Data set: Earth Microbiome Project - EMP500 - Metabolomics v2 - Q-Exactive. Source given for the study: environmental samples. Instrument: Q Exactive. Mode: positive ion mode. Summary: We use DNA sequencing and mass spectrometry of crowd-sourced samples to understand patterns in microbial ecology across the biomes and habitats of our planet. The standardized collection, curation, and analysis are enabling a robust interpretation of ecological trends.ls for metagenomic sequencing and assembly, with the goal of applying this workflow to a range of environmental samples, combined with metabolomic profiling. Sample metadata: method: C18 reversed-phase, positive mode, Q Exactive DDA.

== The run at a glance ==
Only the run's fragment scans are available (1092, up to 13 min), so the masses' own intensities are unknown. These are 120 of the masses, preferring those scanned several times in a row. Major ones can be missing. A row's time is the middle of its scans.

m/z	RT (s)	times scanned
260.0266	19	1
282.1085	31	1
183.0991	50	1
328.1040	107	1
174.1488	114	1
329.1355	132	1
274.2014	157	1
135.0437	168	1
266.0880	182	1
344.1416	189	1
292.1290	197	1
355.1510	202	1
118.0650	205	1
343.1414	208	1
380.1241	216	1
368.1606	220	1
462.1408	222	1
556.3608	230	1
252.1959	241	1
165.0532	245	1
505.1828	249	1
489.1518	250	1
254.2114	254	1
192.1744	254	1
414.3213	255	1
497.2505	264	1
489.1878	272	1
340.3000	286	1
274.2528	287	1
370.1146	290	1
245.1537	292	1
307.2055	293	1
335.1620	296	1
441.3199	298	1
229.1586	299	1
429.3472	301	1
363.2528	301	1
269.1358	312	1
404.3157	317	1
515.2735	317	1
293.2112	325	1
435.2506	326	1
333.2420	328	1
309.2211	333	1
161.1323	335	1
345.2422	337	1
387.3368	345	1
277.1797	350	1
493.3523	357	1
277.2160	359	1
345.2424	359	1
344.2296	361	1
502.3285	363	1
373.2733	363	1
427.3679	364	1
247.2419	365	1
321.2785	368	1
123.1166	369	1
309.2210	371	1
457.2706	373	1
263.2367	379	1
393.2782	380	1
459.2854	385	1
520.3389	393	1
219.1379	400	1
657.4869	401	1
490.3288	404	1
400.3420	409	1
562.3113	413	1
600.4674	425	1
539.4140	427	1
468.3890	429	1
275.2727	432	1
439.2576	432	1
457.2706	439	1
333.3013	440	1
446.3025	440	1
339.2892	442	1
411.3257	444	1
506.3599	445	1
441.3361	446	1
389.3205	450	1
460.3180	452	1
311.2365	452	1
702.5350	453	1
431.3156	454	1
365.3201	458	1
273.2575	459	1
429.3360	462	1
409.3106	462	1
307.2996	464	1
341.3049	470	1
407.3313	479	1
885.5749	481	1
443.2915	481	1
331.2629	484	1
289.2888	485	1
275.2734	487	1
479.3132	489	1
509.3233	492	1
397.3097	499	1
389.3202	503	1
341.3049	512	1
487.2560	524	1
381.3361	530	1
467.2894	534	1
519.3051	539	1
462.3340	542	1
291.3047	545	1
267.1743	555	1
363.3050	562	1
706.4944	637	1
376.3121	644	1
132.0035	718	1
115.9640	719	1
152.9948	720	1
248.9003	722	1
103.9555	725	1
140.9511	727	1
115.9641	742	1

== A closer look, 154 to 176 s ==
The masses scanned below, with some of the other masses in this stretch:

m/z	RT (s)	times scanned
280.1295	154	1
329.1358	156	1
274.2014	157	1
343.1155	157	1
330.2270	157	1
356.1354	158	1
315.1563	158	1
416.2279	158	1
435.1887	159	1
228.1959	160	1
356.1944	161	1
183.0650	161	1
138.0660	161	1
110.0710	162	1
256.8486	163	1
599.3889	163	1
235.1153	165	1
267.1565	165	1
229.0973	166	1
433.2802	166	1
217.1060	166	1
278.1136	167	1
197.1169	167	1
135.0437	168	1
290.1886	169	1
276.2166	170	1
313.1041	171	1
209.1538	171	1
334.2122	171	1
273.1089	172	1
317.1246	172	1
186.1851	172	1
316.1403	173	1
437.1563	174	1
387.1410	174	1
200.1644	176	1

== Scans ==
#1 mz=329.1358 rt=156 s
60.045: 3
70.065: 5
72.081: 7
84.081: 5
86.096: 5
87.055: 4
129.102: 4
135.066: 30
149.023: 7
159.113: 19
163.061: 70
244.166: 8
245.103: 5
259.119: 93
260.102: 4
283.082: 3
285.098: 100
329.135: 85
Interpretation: Candidate ion formulas, none certain: C15H17N6O3+ 0.13. By mass alone: 159.113 C7H15N2O2+, 135.066 C6H7N4+, 86.096 C5H12N+, 72.081 C4H10N+, 70.065 C4H8N+.

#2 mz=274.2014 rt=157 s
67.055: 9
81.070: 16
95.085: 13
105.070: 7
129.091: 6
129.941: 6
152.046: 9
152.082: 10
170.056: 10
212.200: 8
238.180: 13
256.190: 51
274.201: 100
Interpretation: Best ion formula, uncertain: C14H28NO4+. Estimated probability 0.83.
Peaks:
- 274.201 C14H28NO4+ (precursor)
- 256.190 C14H26NO3+ loss of H2O
- 238.180 C14H24NO2+ loss of 2 H2O
- 212.200 C13H26NO+ loss of CH2O3
- 129.091 C7H13O2+
- 105.070 C8H9+
- 95.085 C7H11+
- 81.070 C6H9+
- 67.055 C5H7+

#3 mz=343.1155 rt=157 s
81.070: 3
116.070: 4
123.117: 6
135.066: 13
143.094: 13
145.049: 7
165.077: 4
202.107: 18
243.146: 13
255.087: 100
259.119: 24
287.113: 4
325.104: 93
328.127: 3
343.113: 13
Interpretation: Candidate ion formulas, none certain: C15H15N6O4+ 0.09. Mass differences fit H2O to 325.104. By mass alone: 145.049 C6H9O4+, 135.066 C6H7N4+, 123.117 C9H15+.

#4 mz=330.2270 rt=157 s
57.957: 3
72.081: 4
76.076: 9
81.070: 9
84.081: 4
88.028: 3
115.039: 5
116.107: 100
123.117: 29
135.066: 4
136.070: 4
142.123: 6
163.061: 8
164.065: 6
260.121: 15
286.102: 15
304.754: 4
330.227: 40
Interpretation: C17H32NO5+; most likely C17H31NO5 as [M+H]+. No structure assigned. Estimated probability 0.93.
Ranked candidates for C17H31NO5 [M+H]+:
- COCCN1C(C)(C)CC(OC(=O)CCCC(=O)O)CC1(C)C (in silico): 9%
- COCCN1C(C)(C)CC(OC(=O)CCC(=O)OC)CC1(C)C (in silico): 6%
- other: 85%
Peaks:
- 330.227 C17H32NO5+ (precursor)
- 163.061 C6H11O5+
- 142.123 C8H16NO+
- 123.117 C9H15+
- 116.107 C6H14NO+
- 115.039 C5H7O3+
- 84.081 C5H10N+
- 81.070 C6H9+
- 76.076 C3H10NO+

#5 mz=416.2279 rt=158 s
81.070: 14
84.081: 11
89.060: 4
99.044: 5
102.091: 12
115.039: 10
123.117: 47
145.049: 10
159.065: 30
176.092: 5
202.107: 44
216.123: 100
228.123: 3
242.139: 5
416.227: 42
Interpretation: C20H34NO8+; most likely C20H33NO8 as [M+H]+. No structure assigned. Estimated probability 0.95.
Peaks:
- 416.227 C20H34NO8+ (precursor)
- 242.139 C12H20NO4+
- 216.123 C10H18NO4+
- 202.107 C9H16NO4+
- 176.092 C7H14NO4+
- 159.065 C7H11O4+
- 145.049 C6H9O4+
- 123.117 C9H15+
- 115.039 C5H7O3+
- 102.091 C5H12NO+
- 99.044 C5H7O2+
- 84.081 C5H10N+
- 81.070 C6H9+

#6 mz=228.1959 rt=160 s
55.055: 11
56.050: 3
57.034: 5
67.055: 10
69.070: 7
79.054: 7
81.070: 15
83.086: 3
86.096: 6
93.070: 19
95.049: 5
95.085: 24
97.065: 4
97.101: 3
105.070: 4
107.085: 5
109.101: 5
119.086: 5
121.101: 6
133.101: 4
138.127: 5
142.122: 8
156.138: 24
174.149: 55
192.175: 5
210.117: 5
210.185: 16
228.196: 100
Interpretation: The ion is C13H26NO2+. Estimated probability 0.98.
Peaks:
- 228.196 C13H26NO2+ (precursor)
- 210.185 C13H24NO+ loss of H2O
- 192.175 C13H22N+ loss of 2 H2O
- 174.149 C9H20NO2+ loss of C4H6
- 156.138 C9H18NO+ loss of C4H8O
- 142.122 C8H16NO+ loss of C5H10O
- 138.127 C9H16N+ loss of C4H10O2
- 133.101 C10H13+
- 119.086 C9H11+
- 109.101 C8H13+
- 107.085 C8H11+
- 105.070 C8H9+
- 97.101 C7H13+
- 97.065 C6H9O+
- 95.085 C7H11+
- 95.049 C6H7O+
- 93.070 C7H9+
- 86.096 C5H12N+
- 83.086 C6H11+
- 81.070 C6H9+
- 79.054 C6H7+
- 69.070 C5H9+
- 67.055 C5H7+
- 57.034 C3H5O+
- 56.050 C3H6N+
- 55.055 C4H7+

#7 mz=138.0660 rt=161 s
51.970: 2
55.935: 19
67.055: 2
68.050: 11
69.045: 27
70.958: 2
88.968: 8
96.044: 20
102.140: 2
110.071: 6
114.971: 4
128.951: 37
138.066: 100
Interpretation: Best ion formula, uncertain: C6H8N3O+. Another ion of the same compound would help confirm this.

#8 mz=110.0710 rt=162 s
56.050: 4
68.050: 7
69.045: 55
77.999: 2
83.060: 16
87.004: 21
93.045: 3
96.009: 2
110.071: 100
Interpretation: The ion is C5H8N3+. Estimated probability 1.00.
Peaks:
- 110.071 C5H8N3+ (precursor)
- 93.045 C5H5N2+ loss of NH3
- 83.060 C4H7N2+ loss of HCN
- 69.045 C3H5N2+ loss of C2H3N
- 68.050 C4H6N+ loss of CH2N2
- 56.050 C3H6N+ loss of C2H2N2

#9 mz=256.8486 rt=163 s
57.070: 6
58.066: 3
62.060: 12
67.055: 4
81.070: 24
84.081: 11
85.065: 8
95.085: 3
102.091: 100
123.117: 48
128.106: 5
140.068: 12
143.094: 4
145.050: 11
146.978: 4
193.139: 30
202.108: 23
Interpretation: Unassigned.

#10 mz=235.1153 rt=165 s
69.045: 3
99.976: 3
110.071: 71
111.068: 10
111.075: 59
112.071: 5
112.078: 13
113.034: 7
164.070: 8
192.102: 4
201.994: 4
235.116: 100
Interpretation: By mass alone: 113.034 C4H5N2O2+, 110.071 C5H8N3+.

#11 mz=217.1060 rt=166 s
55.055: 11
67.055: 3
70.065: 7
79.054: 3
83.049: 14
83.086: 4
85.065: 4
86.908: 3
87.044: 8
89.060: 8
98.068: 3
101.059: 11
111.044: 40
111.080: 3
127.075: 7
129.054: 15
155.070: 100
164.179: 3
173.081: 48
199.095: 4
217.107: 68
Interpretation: Tentatively Lactone G (AA-DEG), O=C1CCCCC(=O)OCCOCCO1 (C10H16O5, [M+H]+). Estimated probability 0.61.
Ranked candidates for C10H16O5 [M+H]+:
- Lactone G (AA-DEG), O=C1CCCCC(=O)OCCOCCO1: 61%
- other: 39%
Peaks:
- 217.107 C10H17O5+ (precursor)
- 199.095 C10H15O4+ loss of H2O
- 173.081 C8H13O4+ loss of C2H4O
- 155.070 C8H11O3+ loss of C2H6O2
- 129.054 C6H9O3+ loss of C4H8O2
- 127.075 C7H11O2+ loss of C3H6O3
- 111.044 C6H7O2+
- 101.059 C5H9O2+
- 89.060 C4H9O2+
- 87.044 C4H7O2+
- 85.065 C5H9O+
- 83.049 C5H7O+
- 55.055 C4H7+

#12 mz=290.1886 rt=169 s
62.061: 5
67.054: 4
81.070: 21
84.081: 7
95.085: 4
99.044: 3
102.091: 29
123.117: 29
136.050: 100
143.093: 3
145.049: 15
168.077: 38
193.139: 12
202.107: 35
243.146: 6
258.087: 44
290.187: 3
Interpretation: By mass alone: 123.117 C9H15+, 102.091 C5H12NO+, 84.081 C5H10N+, 81.070 C6H9+.

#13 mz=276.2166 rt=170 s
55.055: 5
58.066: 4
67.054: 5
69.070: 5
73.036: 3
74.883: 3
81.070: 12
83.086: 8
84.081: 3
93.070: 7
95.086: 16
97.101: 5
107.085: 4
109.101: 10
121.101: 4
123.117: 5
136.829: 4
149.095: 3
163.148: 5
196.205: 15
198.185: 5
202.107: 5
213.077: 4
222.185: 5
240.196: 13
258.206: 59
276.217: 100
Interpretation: C14H30NO4+; most likely C14H29NO4 as [M+H]+. No structure assigned. Estimated probability 0.95.
Peaks:
- 276.217 C14H30NO4+ (precursor)
- 258.206 C14H28NO3+ loss of H2O
- 240.196 C14H26NO2+ loss of 2 H2O
- 222.185 C14H24NO+ loss of 3 H2O
- 198.185 C12H24NO+ loss of C2H6O3
- 163.148 C12H19+
- 123.117 C9H15+
- 109.101 C8H13+
- 107.085 C8H11+
- 97.101 C7H13+
- 95.086 C7H11+
- 93.070 C7H9+
- 84.081 C5H10N+
- 83.086 C6H11+
- 81.070 C6H9+
- 69.070 C5H9+
- 67.054 C5H7+
- 58.066 C3H8N+
- 55.055 C4H7+

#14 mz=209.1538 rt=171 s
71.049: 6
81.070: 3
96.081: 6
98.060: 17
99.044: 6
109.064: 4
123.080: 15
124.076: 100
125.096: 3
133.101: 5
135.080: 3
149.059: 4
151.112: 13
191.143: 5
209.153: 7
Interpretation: C13H21O2+; most likely C13H20O2 as [M+H]+. No structure assigned. Some main peaks are unassigned, so the spectrum may be mixed.

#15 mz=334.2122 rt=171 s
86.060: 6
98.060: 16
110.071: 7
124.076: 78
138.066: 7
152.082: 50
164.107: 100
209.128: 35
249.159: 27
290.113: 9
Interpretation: C18H28N3O3+; most likely C18H27N3O3 as [M+H]+. No structure assigned. Estimated probability 0.89.
Ranked candidates for C18H27N3O3 [M+H]+:
- O=C1CCCN1C=CCC(CCN1CCCC1=O)N1CCCC1=O (in silico): 7%
- O=C1CCCN1C1CC(N2CCCC2=O)CC(N2CCCC2=O)C1 (in silico): 3%
- other: 90%
Peaks:
- 249.159 C14H21N2O2+ loss of C4H7NO
- 209.128 C11H17N2O2+
- 164.107 C10H14NO+
- 152.082 C7H10N3O+
- 138.066 C6H8N3O+
- 124.076 C7H10NO+
- 110.071 C5H8N3+
- 98.060 C5H8NO+
- 86.060 C4H8NO+

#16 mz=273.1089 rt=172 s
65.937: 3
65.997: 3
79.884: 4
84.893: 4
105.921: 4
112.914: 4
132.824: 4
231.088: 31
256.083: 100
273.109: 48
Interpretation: Mass differences fit NH3 to 256.083.

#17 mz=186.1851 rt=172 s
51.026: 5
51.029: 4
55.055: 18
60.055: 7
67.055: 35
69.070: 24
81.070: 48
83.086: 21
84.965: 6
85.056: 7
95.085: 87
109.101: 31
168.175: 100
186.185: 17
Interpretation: C11H24NO+; most likely C11H23NO as [M+H]+. No structure assigned. Estimated probability 0.94.
Peaks:
- 186.185 C11H24NO+ (precursor)
- 168.175 C11H22N+ loss of H2O
- 109.101 C8H13+
- 95.085 C7H11+
- 83.086 C6H11+
- 81.070 C6H9+
- 69.070 C5H9+
- 67.055 C5H7+
- 55.055 C4H7+

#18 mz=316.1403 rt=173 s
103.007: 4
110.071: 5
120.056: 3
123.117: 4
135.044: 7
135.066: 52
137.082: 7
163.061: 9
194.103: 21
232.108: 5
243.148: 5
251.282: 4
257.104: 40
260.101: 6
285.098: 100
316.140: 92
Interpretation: The ion is C15H18N5O3+. Estimated probability 0.98.
Peaks:
- 316.140 C15H18N5O3+ (precursor)
- 285.098 C14H13N4O3+ loss of CH5N
- 257.104 C13H13N4O2+ loss of C2H5NO
- 232.108 C12H14N3O2+ loss of C3H4N2O
- 194.103 C8H12N5O+
- 163.061 C7H7N4O+
- 137.082 C6H9N4+
- 135.066 C6H7N4+
- 135.044 C8H7O2+
- 110.071 C5H8N3+

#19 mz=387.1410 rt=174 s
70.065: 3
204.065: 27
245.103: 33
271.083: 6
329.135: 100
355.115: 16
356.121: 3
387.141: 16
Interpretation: Mass differences fit CH4O to 355.115.

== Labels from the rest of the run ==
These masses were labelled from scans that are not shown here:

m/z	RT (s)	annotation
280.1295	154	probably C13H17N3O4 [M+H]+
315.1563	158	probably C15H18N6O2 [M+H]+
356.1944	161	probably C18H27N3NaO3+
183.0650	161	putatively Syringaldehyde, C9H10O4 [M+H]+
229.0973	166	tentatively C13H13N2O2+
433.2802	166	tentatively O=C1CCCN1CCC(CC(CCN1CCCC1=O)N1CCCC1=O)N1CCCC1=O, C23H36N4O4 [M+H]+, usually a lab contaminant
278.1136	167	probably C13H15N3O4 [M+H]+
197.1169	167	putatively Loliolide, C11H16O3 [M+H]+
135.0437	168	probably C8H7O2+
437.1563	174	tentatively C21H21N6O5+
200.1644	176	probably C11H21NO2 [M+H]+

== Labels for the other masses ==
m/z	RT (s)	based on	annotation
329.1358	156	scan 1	unknown
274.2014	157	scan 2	tentatively C14H28NO4+
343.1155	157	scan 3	unknown
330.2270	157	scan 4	probably C17H31NO5 [M+H]+
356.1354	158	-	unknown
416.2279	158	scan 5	probably C20H33NO8 [M+H]+
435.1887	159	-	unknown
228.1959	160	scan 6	C13H26NO2+
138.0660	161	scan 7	tentatively C6H8N3O+
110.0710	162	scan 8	C5H8N3+
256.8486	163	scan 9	unknown
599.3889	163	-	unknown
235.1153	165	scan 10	unknown
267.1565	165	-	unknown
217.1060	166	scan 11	tentatively Lactone G (AA-DEG), C10H16O5 [M+H]+, usually a lab contaminant
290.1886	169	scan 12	unknown
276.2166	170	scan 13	probably C14H29NO4 [M+H]+
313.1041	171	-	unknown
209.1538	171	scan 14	probably C13H20O2 [M+H]+ (the spectrum may be mixed)
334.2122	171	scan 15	probably C18H27N3O3 [M+H]+
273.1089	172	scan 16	unknown
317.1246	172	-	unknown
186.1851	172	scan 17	probably C11H23NO [M+H]+
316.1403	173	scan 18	C15H18N5O3+
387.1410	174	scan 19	unknown